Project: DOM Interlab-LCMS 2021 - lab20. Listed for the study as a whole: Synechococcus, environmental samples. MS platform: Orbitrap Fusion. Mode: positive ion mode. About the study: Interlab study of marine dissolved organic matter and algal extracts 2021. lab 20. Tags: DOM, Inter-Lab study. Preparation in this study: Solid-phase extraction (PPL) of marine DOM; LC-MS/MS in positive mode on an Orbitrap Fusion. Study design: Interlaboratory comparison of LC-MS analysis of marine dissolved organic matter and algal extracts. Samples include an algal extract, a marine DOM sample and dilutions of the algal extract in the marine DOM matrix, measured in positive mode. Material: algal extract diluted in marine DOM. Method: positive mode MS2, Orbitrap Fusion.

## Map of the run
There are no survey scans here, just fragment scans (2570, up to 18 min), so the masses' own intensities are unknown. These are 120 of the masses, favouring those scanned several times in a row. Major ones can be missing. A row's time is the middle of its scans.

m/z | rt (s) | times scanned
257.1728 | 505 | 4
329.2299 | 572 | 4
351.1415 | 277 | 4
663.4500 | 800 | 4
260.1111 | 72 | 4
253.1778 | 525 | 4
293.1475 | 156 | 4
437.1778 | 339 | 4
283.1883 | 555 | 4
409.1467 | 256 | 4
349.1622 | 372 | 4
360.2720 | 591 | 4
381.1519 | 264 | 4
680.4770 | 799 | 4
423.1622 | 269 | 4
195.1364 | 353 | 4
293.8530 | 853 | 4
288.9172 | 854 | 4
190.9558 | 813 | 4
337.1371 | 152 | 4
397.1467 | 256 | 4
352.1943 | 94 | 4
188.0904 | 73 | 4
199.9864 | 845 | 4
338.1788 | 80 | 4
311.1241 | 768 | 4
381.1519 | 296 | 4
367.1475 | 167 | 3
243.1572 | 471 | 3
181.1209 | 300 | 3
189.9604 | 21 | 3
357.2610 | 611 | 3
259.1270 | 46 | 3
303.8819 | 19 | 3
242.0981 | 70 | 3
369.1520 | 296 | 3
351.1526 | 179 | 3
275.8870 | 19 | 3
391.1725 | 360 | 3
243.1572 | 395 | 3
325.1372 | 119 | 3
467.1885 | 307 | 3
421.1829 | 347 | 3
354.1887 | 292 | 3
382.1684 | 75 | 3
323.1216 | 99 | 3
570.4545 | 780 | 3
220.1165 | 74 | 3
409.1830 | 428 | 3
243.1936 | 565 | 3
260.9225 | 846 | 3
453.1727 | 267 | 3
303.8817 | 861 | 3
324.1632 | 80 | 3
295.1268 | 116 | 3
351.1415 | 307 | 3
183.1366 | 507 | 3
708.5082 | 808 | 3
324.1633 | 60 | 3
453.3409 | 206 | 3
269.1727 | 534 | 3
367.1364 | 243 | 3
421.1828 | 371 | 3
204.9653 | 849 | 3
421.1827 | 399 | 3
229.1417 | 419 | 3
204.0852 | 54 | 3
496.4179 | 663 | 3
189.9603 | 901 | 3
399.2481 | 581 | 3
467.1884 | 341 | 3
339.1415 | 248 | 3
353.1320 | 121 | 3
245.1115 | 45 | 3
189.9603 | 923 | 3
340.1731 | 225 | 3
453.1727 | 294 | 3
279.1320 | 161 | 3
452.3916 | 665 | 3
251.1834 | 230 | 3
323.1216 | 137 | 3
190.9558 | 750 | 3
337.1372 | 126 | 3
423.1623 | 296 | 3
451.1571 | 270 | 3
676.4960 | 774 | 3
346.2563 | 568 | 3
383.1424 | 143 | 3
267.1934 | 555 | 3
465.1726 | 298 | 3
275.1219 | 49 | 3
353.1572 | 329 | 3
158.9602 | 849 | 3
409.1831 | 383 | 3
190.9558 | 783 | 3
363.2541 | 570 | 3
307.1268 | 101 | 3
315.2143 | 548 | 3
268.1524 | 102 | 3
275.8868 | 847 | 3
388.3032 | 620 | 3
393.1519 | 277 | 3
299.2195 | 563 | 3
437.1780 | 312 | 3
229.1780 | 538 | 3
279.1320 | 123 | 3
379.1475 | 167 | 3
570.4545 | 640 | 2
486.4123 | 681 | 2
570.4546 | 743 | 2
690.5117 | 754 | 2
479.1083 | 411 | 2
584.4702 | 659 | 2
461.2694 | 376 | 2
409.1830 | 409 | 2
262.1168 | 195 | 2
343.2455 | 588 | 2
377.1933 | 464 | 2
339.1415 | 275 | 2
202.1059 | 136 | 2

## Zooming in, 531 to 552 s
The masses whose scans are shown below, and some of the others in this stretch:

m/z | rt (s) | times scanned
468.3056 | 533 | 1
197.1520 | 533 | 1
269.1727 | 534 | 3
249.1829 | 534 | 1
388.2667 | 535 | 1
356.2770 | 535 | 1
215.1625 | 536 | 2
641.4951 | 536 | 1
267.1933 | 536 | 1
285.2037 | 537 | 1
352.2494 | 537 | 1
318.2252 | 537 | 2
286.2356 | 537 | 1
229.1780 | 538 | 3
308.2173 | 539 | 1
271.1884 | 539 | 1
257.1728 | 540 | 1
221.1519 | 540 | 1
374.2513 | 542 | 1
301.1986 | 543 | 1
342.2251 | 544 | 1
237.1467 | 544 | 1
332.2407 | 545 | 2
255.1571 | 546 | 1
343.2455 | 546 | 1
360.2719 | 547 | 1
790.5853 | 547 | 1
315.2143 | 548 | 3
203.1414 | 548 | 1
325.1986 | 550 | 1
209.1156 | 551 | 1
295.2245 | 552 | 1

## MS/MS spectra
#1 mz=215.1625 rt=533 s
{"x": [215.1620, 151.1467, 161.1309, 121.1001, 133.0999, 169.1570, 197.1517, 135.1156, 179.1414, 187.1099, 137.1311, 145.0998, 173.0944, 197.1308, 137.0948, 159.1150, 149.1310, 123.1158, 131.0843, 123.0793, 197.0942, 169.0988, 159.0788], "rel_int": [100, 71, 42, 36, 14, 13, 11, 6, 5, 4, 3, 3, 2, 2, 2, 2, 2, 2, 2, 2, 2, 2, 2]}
The ion is C12H23O3+.
Assigned peaks:
  215.1620 C12H23O3+ precursor
  197.1517 C12H21O2+ (loss of H2O)
  179.1414 C12H19O+ (loss of 2 H2O)
  169.1570 C11H21O+ (loss of CH2O2)
  161.1309 C12H17+ (loss of 3 H2O)
  151.1467 C11H19+ (loss of CH2O2 + H2O)
  137.1311 C10H17+ (loss of C2H6O3)
  135.1156 C10H15+
  133.0999 C10H13+
  121.1001 C9H13+

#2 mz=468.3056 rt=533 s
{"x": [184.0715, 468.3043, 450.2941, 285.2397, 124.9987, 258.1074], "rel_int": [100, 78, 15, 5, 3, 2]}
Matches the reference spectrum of LPC 14:0: C22H46NO7P, ion [M+H]+. Branching and the place of the chain on the backbone are not determined.
Assigned peaks:
  468.3043 C22H47NO7P+ precursor
  450.2941 C22H45NO6P+ (loss of H2O)
  285.2397 C17H33O3+ (loss of C5H14NO4P)
  258.1074 C8H21NO6P+
  184.0715 C5H15NO4P+
  124.9987 C2H6O4P+

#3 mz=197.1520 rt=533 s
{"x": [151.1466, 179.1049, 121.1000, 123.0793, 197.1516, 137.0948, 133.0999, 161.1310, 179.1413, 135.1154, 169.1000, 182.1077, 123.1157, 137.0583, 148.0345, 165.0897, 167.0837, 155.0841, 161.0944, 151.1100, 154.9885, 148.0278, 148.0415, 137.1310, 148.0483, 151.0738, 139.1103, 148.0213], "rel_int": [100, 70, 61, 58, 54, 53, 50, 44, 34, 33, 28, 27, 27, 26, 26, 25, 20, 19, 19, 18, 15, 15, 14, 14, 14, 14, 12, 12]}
The ion is C12H21O2+.
Assigned peaks:
  197.1516 C12H21O2+ precursor
  179.1413 C12H19O+ (loss of H2O)
  161.1310 C12H17+ (loss of 2 H2O)
  151.1466 C11H19+ (loss of CH2O2)
  151.1100 C10H15O+ (loss of C2H6O)
  139.1103 C9H15O+ (loss of C3H6O)
  137.1310 C10H17+ (loss of C2H4O2)
  137.0948 C9H13O+ (loss of C3H8O)
  135.1154 C10H15+ (loss of C2H6O2)
  133.0999 C10H13+
  123.1157 C9H15+ (loss of C3H6O2)
  123.0793 C8H11O+ (loss of C4H10O)
  121.1000 C9H13+ (loss of C3H8O2)

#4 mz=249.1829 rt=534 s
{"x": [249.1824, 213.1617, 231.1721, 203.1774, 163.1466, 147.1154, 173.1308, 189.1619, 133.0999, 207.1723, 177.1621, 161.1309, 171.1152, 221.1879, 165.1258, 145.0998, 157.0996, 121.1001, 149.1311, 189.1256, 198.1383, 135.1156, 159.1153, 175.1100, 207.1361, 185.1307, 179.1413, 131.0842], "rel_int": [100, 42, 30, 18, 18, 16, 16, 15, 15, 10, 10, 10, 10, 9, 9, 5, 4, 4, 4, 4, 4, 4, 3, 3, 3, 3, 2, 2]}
The ion is C16H25O2+.
Assigned peaks:
  249.1824 C16H25O2+ precursor
  231.1721 C16H23O+ (loss of H2O)
  221.1879 C15H25O+ (loss of CO)
  213.1617 C16H21+ (loss of 2 H2O)
  207.1723 C14H23O+ (loss of C2H2O)
  207.1361 C13H19O2+ (loss of C3H6)
  203.1774 C15H23+ (loss of CH2O2)
  189.1619 C14H21+ (loss of C2H4O2)
  189.1256 C13H17O+ (loss of C3H8O)
  185.1307 C14H17+
  179.1413 C12H19O+ (loss of C4H6O)
  177.1621 C13H21+ (loss of C3H4O2)
  175.1100 C12H15O+ (loss of C4H10O)
  173.1308 C13H17+ (loss of C3H8O2)
  171.1152 C13H15+
  165.1258 C11H17O+ (loss of C5H8O)
  163.1466 C12H19+ (loss of C4H6O2)
  161.1309 C12H17+ (loss of C4H8O2)
  159.1153 C12H15+ (loss of C4H10O2)
  149.1311 C11H17+ (loss of C5H8O2)
  147.1154 C11H15+ (loss of C5H10O2)
  145.0998 C11H13+ (loss of C5H12O2)
  135.1156 C10H15+ (loss of C6H10O2)
  133.0999 C10H13+ (loss of C6H12O2)
  131.0842 C10H11+ (loss of C6H14O2)
  121.1001 C9H13+ (loss of C7H12O2)

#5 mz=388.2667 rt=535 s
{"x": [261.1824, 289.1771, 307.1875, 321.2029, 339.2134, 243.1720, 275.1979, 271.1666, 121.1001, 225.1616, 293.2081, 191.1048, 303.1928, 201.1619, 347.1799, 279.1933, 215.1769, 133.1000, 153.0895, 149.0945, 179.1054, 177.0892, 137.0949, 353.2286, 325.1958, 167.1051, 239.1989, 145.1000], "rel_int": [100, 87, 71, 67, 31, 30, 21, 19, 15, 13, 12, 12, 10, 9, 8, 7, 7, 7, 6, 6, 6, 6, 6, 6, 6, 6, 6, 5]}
Likely formula C20H34O6 ([M+NH4]+, ion C20H38NO6+).
Assigned peaks:
  353.2286 C20H33O5+ (loss of H2O + NH3)
  339.2134 C19H31O5+
  321.2029 C19H29O4+
  307.1875 C18H27O4+
  303.1928 C19H27O3+
  293.2081 C18H29O3+
  289.1771 C18H25O3+
  279.1933 C17H27O3+
  275.1979 C18H27O2+
  271.1666 C18H23O2+
  261.1824 C17H25O2+
  243.1720 C17H23O+
  239.1989 C15H27O2+ (loss of C5H11NO4)
  225.1616 C17H21+
  201.1619 C15H21+
  191.1048 C12H15O2+
  179.1054 C11H15O2+
  177.0892 C11H13O2+
  167.1051 C10H15O2+
  153.0895 C9H13O2+
  149.0945 C10H13O+
  145.1000 C11H13+
  137.0949 C9H13O+
  133.1000 C10H13+
  121.1001 C9H13+

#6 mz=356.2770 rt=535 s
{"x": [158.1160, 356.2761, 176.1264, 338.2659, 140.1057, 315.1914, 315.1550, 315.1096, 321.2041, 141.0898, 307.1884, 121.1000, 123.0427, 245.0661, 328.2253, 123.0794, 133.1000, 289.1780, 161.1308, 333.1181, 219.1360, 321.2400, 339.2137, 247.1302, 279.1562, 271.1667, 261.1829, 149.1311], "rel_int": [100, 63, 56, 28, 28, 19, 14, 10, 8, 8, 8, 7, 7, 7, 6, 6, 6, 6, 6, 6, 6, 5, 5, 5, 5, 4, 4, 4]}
The ion is C20H38NO4+.
Assigned peaks:
  356.2761 C20H38NO4+ precursor
  338.2659 C20H36NO3+ (loss of H2O)
  321.2400 C20H33O3+ (loss of H2O + NH3)
  261.1829 C17H25O2+
  176.1264 C8H18NO3+ (loss of C12H20O)
  161.1308 C12H17+
  158.1160 C8H16NO2+ (loss of C12H22O2)
  149.1311 C11H17+
  141.0898 C8H13O2+
  140.1057 C8H14NO+
  133.1000 C10H13+
  123.0794 C8H11O+
  123.0427 C7H7O2+
  121.1000 C9H13+

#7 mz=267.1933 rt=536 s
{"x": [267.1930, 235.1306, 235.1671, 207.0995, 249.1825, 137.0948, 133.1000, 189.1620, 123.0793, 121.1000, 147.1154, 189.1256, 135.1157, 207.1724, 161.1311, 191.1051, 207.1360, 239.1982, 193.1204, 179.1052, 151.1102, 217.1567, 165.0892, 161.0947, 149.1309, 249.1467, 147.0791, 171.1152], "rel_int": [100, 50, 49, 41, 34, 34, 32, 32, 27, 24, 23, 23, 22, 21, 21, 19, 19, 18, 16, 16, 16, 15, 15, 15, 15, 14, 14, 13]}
The ion is C16H27O3+.
Assigned peaks:
  267.1930 C16H27O3+ precursor
  249.1825 C16H25O2+ (loss of H2O)
  239.1982 C15H27O2+ (loss of CO)
  235.1671 C15H23O2+ (loss of CH4O)
  217.1567 C15H21O+
  207.1724 C14H23O+ (loss of C2H4O2)
  207.1360 C13H19O2+ (loss of C3H8O)
  193.1204 C12H17O2+ (loss of C4H10O)
  189.1620 C14H21+ (loss of C2H6O3)
  189.1256 C13H17O+
  179.1052 C11H15O2+ (loss of C5H12O)
  171.1152 C13H15+
  165.0892 C10H13O2+ (loss of C6H14O)
  161.1311 C12H17+ (loss of C4H10O3)
  151.1102 C10H15O+ (loss of C6H12O2)
  149.1309 C11H17+ (loss of C5H10O3)
  147.1154 C11H15+ (loss of C5H12O3)
  137.0948 C9H13O+ (loss of C7H14O2)
  135.1157 C10H15+ (loss of C6H12O3)
  133.1000 C10H13+ (loss of C6H14O3)
  123.0793 C8H11O+ (loss of C8H16O2)
  121.1000 C9H13+ (loss of C7H14O3)

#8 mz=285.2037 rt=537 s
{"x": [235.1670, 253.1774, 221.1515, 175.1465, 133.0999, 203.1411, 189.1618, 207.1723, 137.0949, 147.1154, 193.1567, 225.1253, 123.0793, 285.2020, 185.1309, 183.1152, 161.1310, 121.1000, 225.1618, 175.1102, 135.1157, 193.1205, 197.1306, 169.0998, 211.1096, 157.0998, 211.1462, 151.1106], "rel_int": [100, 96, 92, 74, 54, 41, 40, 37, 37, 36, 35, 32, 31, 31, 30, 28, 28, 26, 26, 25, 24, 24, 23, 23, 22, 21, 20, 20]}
Likely formula C16H28O4 ([M+H]+, ion C16H29O4+).
Assigned peaks:
  285.2020 C16H29O4+ precursor
  253.1774 C15H25O3+ (loss of CH4O)
  235.1670 C15H23O2+
  221.1515 C14H21O2+
  207.1723 C14H23O+ (loss of C2H6O3)
  203.1411 C14H19O+
  197.1306 C15H17+
  193.1567 C13H21O+ (loss of C3H8O3)
  189.1618 C14H21+
  185.1309 C14H17+
  183.1152 C14H15+
  175.1465 C13H19+
  169.0998 C13H13+
  151.1106 C10H15O+ (loss of C6H14O3)
  147.1154 C11H15+
  137.0949 C9H13O+ (loss of C7H16O3)
  135.1157 C10H15+ (loss of C6H14O4)
  133.0999 C10H13+
  123.0793 C8H11O+ (loss of C8H18O3)
  121.1000 C9H13+ (loss of C7H16O4)

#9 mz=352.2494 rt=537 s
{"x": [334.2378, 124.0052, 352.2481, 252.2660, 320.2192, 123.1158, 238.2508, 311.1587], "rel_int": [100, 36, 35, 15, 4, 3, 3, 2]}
Likely formula C17H37NO4S ([M+H]+, ion C17H38NO4S+).
Assigned peaks:
  352.2481 C17H38NO4S+ precursor
  334.2378 C17H36NO3S+ (loss of H2O)
  252.2660 C17H34N+
  124.0052 C2H6NO3S+
Possible structures for C17H37NO4S [M+H]+ (probability):
  Capnine, CC(C)CCCCCCCCCCCC(O)C(N)CS(=O)(=O)O 0.22
  CCCCCCCCCCCCCCC(O)C(N)CS(=O)(=O)O (in silico) 0.07
  none of these 0.71

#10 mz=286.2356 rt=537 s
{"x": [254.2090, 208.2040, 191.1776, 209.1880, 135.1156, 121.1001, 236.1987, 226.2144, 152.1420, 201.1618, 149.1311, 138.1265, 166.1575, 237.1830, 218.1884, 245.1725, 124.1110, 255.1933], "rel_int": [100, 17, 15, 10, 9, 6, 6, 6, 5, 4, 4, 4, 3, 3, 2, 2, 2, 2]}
Likely formula C16H31NO3 ([M+H]+, ion C16H32NO3+).
Assigned peaks:
  254.2090 C15H28NO2+ (loss of CH4O)
  236.1987 C15H26NO+
  226.2144 C14H28NO+ (loss of C2H4O2)
  209.1880 C14H25O+ (loss of C2H7NO2)
  208.2040 C14H26N+ (loss of C2H6O3)
  191.1776 C14H23+
  152.1420 C10H18N+ (loss of C6H14O3)
  135.1156 C10H15+
  121.1001 C9H13+

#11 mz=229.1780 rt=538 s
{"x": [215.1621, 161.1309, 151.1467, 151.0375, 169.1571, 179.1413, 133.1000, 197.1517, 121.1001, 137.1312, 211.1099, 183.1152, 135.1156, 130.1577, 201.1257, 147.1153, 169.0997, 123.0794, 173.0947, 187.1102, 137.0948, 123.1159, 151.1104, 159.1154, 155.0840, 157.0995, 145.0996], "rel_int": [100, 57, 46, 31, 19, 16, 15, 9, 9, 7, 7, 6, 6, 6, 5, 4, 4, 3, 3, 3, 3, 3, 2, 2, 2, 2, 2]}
Likely formula C13H24O3 ([M+H]+, ion C13H25O3+).
Assigned peaks:
  215.1621 C12H23O3+ (loss of CH2)
  197.1517 C12H21O2+ (loss of CH4O)
  179.1413 C12H19O+
  169.1571 C11H21O+ (loss of C2H4O2)
  161.1309 C12H17+
  151.1467 C11H19+ (loss of C2H6O3)
  147.1153 C11H15+
  137.1312 C10H17+ (loss of C3H8O3)
  135.1156 C10H15+
  133.1000 C10H13+
  121.1001 C9H13+

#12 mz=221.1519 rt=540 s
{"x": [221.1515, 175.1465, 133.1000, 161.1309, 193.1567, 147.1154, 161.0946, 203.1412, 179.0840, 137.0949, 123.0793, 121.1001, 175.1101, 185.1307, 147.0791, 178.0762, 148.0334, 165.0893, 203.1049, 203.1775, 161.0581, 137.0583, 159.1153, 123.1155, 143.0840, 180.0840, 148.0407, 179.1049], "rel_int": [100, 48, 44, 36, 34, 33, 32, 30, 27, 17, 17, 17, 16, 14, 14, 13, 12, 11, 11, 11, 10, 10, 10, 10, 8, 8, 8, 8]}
The ion is C14H21O2+.
Assigned peaks:
  221.1515 C14H21O2+ precursor
  203.1412 C14H19O+ (loss of H2O)
  193.1567 C13H21O+ (loss of CO)
  185.1307 C14H17+ (loss of 2 H2O)
  179.1049 C11H15O2+ (loss of C3H6)
  175.1465 C13H19+ (loss of CH2O2)
  175.1101 C12H15O+ (loss of C2H6O)
  165.0893 C10H13O2+ (loss of C4H8)
  161.1309 C12H17+ (loss of C2H4O2)
  161.0946 C11H13O+ (loss of C3H8O)
  159.1153 C12H15+ (loss of C2H6O2)
  147.1154 C11H15+ (loss of C3H6O2)
  147.0791 C10H11O+ (loss of C4H10O)
  143.0840 C11H11+
  137.0949 C9H13O+ (loss of C5H8O)
  137.0583 C8H9O2+ (loss of C6H12)
  133.1000 C10H13+ (loss of C4H8O2)
  123.1155 C9H15+ (loss of C5H6O2)
  123.0793 C8H11O+ (loss of C6H10O)
  121.1001 C9H13+ (loss of C5H8O2)

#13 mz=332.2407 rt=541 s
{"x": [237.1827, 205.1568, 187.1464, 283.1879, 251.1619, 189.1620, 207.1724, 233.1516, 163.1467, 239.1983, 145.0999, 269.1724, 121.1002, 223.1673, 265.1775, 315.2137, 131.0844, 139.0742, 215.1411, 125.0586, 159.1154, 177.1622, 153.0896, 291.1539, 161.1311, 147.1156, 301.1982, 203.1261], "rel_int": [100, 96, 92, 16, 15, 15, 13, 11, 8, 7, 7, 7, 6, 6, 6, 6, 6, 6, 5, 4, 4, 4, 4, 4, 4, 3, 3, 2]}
The ion is C17H34NO5+.
Assigned peaks:
  315.2137 C17H31O5+ (loss of NH3)
  283.1879 C16H27O4+
  269.1724 C15H25O4+
  265.1775 C16H25O3+
  251.1619 C15H23O3+
  239.1983 C15H27O2+ (loss of C2H7NO3)
  237.1827 C15H25O2+
  233.1516 C15H21O2+
  223.1673 C14H23O2+
  215.1411 C15H19O+
  207.1724 C14H23O+
  205.1568 C14H21O+
  189.1620 C14H21+
  187.1464 C14H19+
  177.1622 C13H21+
  163.1467 C12H19+
  159.1154 C12H15+
  145.0999 C11H13+
  139.0742 C8H11O2+
  131.0844 C10H11+
  125.0586 C7H9O2+
  121.1002 C9H13+

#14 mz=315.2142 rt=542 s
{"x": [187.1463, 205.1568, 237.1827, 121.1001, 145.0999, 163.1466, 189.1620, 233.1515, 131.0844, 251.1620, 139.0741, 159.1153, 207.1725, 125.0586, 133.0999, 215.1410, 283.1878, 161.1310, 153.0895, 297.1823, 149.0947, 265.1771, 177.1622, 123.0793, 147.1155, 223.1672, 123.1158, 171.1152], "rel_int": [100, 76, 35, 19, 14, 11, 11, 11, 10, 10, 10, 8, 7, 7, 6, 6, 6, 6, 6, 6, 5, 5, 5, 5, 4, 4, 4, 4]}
Likely formula C17H30O5 ([M+H]+, ion C17H31O5+).
Assigned peaks:
  283.1878 C16H27O4+ (loss of CH4O)
  265.1771 C16H25O3+
  251.1620 C15H23O3+
  237.1827 C15H25O2+ (loss of C2H6O3)
  233.1515 C15H21O2+
  223.1672 C14H23O2+ (loss of C3H8O3)
  215.1410 C15H19O+
  207.1725 C14H23O+ (loss of C3H8O4)
  205.1568 C14H21O+
  189.1620 C14H21+
  187.1463 C14H19+
  177.1622 C13H21+ (loss of C4H10O5)
  171.1152 C13H15+
  163.1466 C12H19+ (loss of C5H12O5)
  161.1310 C12H17+
  159.1153 C12H15+
  153.0895 C9H13O2+ (loss of C8H18O3)
  149.0947 C10H13O+
  147.1155 C11H15+
  145.0999 C11H13+
  139.0741 C8H11O2+ (loss of C9H20O3)
  133.0999 C10H13+
  131.0844 C10H11+
  125.0586 C7H9O2+ (loss of C10H22O3)
  123.1158 C9H15+ (loss of C8H16O5)
  123.0793 C8H11O+ (loss of C9H20O4)
  121.1001 C9H13+ (loss of C8H18O5)

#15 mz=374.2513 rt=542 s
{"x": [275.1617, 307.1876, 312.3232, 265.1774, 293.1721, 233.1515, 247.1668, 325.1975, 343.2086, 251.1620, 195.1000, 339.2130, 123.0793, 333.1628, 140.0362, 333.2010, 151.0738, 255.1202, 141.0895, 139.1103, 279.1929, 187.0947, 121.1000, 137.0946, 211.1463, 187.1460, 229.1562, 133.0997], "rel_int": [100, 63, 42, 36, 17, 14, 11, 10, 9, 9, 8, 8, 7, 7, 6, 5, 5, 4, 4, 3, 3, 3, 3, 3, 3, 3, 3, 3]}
Likely formula C19H32O6 ([M+NH4]+, ion C19H36NO6+).
Assigned peaks:
  343.2086 C18H31O6+ (loss of CH5N)
  339.2130 C19H31O5+ (loss of H2O + NH3)
  325.1975 C18H29O5+
  307.1876 C18H27O4+
  293.1721 C17H25O4+
  275.1617 C17H23O3+
  265.1774 C16H25O3+
  247.1668 C16H23O2+
  195.1000 C11H15O3+
  151.0738 C9H11O2+
  123.0793 C8H11O+

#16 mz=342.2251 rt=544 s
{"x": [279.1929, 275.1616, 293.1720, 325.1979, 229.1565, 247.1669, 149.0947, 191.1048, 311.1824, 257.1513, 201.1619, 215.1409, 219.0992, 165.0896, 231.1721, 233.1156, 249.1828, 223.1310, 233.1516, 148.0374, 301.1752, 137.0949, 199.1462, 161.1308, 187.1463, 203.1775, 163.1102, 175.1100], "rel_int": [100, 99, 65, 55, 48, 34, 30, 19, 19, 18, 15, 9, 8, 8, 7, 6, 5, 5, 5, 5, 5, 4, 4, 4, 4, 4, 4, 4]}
Likely formula C18H28O5 ([M+NH4]+, ion C18H32NO5+).
Assigned peaks:
  325.1979 C18H29O5+ (loss of NH3)
  311.1824 C17H27O5+ (loss of CH5N)
  293.1720 C17H25O4+
  279.1929 C17H27O3+ (loss of CH5NO2)
  275.1616 C17H23O3+
  257.1513 C17H21O2+
  249.1828 C16H25O2+ (loss of C2H7NO3)
  247.1669 C16H23O2+
  233.1516 C15H21O2+
  231.1721 C16H23O+
  229.1565 C16H21O+
  223.1310 C13H19O3+ (loss of C5H13NO2)
  215.1409 C15H19O+
  203.1775 C15H23+ (loss of C3H9NO5)
  201.1619 C15H21+
  199.1462 C15H19+
  187.1463 C14H19+
  165.0896 C10H13O2+ (loss of C8H19NO3)
  161.1308 C12H17+ (loss of C6H15NO5)
  149.0947 C10H13O+ (loss of C8H19NO4)
  137.0949 C9H13O+

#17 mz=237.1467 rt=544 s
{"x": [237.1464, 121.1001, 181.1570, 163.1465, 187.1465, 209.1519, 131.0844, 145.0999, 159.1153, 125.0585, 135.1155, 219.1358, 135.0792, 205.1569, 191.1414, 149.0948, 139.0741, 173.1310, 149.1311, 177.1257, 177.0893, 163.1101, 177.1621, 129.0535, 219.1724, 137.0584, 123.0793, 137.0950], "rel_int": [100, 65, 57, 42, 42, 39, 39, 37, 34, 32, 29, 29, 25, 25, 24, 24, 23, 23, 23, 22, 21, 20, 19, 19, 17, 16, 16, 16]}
The ion is C14H21O3+. Possibly formed in the source.
Assigned peaks:
  237.1464 C14H21O3+ precursor
  219.1358 C14H19O2+ (loss of H2O)
  209.1519 C13H21O2+ (loss of CO)
  191.1414 C13H19O+ (loss of CH2O2)
  181.1570 C12H21O+ (loss of C2O2)
  177.1257 C12H17O+ (loss of C2H4O2)
  177.0893 C11H13O2+ (loss of C3H8O)
  173.1310 C13H17+ (loss of CH2O2 + H2O)
  163.1465 C12H19+ (loss of C2H2O3)
  163.1101 C11H15O+ (loss of C3H6O2)
  159.1153 C12H15+ (loss of C2H6O3)
  149.1311 C11H17+ (loss of C3H4O3)
  149.0948 C10H13O+ (loss of C4H8O2)
  145.0999 C11H13+ (loss of C3H8O3)
  139.0741 C8H11O2+ (loss of C6H10O)
  137.0950 C9H13O+ (loss of C5H8O2)
  137.0584 C8H9O2+ (loss of C6H12O)
  135.1155 C10H15+ (loss of C4H6O3)
  135.0792 C9H11O+ (loss of C5H10O2)
  131.0844 C10H11+ (loss of C4H10O3)
  129.0535 C6H9O3+ (loss of C8H12)
  125.0585 C7H9O2+ (loss of C7H12O)
  123.0793 C8H11O+ (loss of C6H10O2)
  121.1001 C9H13+ (loss of C5H8O3)

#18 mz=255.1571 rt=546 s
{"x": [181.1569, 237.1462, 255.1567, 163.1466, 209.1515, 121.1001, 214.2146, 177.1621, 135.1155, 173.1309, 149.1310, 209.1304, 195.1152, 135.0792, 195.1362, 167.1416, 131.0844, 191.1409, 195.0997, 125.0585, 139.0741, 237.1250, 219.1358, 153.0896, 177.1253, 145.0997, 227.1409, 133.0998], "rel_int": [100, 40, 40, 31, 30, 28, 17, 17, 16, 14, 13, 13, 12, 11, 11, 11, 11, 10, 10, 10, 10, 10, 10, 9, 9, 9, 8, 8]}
The ion is C14H23O4+.
Assigned peaks:
  255.1567 C14H23O4+ precursor
  237.1462 C14H21O3+ (loss of H2O)
  219.1358 C14H19O2+ (loss of 2 H2O)
  209.1515 C13H21O2+ (loss of CH2O2)
  195.1362 C12H19O2+ (loss of C2H4O2)
  195.0997 C11H15O3+ (loss of C3H8O)
  191.1409 C13H19O+ (loss of CH2O2 + H2O)
  181.1569 C12H21O+ (loss of C2H2O3)
  177.1621 C13H21+ (loss of CH2O4)
  177.1253 C12H17O+ (loss of C2H6O3)
  173.1309 C13H17+
  167.1416 C11H19O+ (loss of C3H4O3)
  163.1466 C12H19+ (loss of C2H4O4)
  153.0896 C9H13O2+ (loss of C5H10O2)
  149.1310 C11H17+ (loss of C3H6O4)
  145.0997 C11H13+
  139.0741 C8H11O2+ (loss of C6H12O2)
  135.1155 C10H15+ (loss of C4H8O4)
  135.0792 C9H11O+ (loss of C5H12O3)
  133.0998 C10H13+ (loss of C4H10O4)
  131.0844 C10H11+
  125.0585 C7H9O2+ (loss of C7H14O2)
  121.1001 C9H13+ (loss of C5H10O4)

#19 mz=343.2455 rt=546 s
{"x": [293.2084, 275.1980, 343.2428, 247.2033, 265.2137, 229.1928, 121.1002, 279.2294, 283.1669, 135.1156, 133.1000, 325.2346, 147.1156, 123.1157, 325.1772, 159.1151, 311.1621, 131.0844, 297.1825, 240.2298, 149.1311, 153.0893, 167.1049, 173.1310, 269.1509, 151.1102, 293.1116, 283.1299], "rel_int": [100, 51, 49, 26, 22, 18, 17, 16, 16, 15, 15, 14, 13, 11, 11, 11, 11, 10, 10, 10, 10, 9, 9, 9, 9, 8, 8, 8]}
Likely formula C19H34O5 ([M+H]+, ion C19H35O5+).
Assigned peaks:
  343.2428 C19H35O5+ precursor
  325.2346 C19H33O4+ (loss of H2O)
  293.2084 C18H29O3+
  279.2294 C18H31O2+ (loss of CH2O2 + H2O)
  275.1980 C18H27O2+
  265.2137 C17H29O2+ (loss of C2H6O3)
  247.2033 C17H27O+
  229.1928 C17H25+
  173.1310 C13H17+
  167.1049 C10H15O2+ (loss of C9H20O3)
  159.1151 C12H15+
  153.0893 C9H13O2+ (loss of C10H22O3)
  151.1102 C10H15O+ (loss of C9H20O4)
  149.1311 C11H17+ (loss of C8H18O5)
  147.1156 C11H15+
  135.1156 C10H15+
  133.1000 C10H13+
  131.0844 C10H11+
  123.1157 C9H15+
  121.1002 C9H13+

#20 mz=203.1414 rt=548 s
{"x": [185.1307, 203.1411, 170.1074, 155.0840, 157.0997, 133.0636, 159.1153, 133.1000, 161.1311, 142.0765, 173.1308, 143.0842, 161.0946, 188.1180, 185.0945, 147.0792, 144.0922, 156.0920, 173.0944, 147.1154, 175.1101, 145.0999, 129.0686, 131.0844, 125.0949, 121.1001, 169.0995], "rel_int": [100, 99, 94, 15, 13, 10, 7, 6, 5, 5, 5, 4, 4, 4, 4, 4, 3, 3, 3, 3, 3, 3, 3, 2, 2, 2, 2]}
The ion is C14H19O+.
Assigned peaks:
  203.1411 C14H19O+ precursor
  185.1307 C14H17+ (loss of H2O)
  173.1308 C13H17+ (loss of CH2O)
  170.1074 C13H14+•
  161.1311 C12H17+ (loss of C2H2O)
  161.0946 C11H13O+ (loss of C3H6)
  159.1153 C12H15+ (loss of C2H4O)
  157.0997 C12H13+ (loss of C2H6O)
  155.0840 C12H11+
  143.0842 C11H11+ (loss of C3H8O)
  133.1000 C10H13+ (loss of C4H6O)
  133.0636 C9H9O+ (loss of C5H10)

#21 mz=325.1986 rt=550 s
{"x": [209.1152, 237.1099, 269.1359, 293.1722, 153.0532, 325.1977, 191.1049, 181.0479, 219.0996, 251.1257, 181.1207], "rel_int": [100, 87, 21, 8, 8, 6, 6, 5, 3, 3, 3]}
Ion formula probably C18H29O5+.
Assigned peaks:
  325.1977 C18H29O5+ precursor
  293.1722 C17H25O4+ (loss of CH4O)
  269.1359 C14H21O5+ (loss of C4H8)
  237.1099 C13H17O4+ (loss of C5H12O)
  209.1152 C12H17O3+ (loss of C6H12O2)
  191.1049 C12H15O2+ (loss of C6H14O3)
  181.0479 C9H9O4+ (loss of C9H20O)
  153.0532 C8H9O3+ (loss of C10H20O2)

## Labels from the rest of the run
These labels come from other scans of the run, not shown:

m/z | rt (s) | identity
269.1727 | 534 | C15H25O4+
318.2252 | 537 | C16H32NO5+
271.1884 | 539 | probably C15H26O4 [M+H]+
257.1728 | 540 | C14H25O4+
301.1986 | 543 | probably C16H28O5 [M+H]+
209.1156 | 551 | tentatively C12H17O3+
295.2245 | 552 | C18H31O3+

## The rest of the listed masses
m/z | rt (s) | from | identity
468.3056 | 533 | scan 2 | putatively LPC 14:0, C22H46NO7P [M+H]+
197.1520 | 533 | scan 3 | C12H21O2+
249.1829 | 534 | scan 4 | C16H25O2+
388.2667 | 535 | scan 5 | probably C20H34O6 [M+NH4]+
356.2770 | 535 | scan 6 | C20H38NO4+
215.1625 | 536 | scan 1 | C12H23O3+
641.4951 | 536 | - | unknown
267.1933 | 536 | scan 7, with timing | probably [M+H-H2O]+ of the molecule that gives 285.2037 (C16H28O4)
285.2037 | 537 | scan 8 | probably C16H28O4 [M+H]+
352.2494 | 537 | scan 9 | probably C17H37NO4S [M+H]+
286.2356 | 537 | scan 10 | probably C16H31NO3 [M+H]+
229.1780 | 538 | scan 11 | probably C13H24O3 [M+H]+
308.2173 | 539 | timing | probably [M+Na]+ of the molecule that gives 286.2356 (C16H31NO3)
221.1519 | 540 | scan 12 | C14H21O2+
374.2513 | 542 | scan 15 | probably C19H32O6 [M+NH4]+
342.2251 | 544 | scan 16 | probably C18H28O5 [M+NH4]+
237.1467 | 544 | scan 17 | C14H21O3+
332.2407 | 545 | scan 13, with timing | probably [M+NH4]+ of the molecule that gives 315.2143 (C17H30O5)
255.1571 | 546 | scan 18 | C14H23O4+
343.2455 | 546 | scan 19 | probably C19H34O5 [M+H]+
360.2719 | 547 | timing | probably [M+NH4]+ of the molecule that gives 343.2455 (C19H34O5)
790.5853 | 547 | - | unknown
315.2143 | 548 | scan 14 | probably C17H30O5 [M+H]+
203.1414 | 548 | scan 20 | C14H19O+
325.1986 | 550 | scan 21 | tentatively C18H29O5+

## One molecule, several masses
- At 537 s, 2 masses probably come from one molecule, C16H28O4: 285.2037 [M+H]+ and 267.1933 [M+H-H2O]+.
- At 537 s, 2 masses probably come from one molecule, C16H31NO3: 286.2356 [M+H]+ and 308.2173 [M+Na]+.
- At 546 s, 2 masses probably come from one molecule, C19H34O5: 343.2455 [M+H]+ and 360.2719 [M+NH4]+.
- At 548 s, 2 masses probably come from one molecule, C17H30O5: 315.2143 [M+H]+ and 332.2407 [M+NH4]+.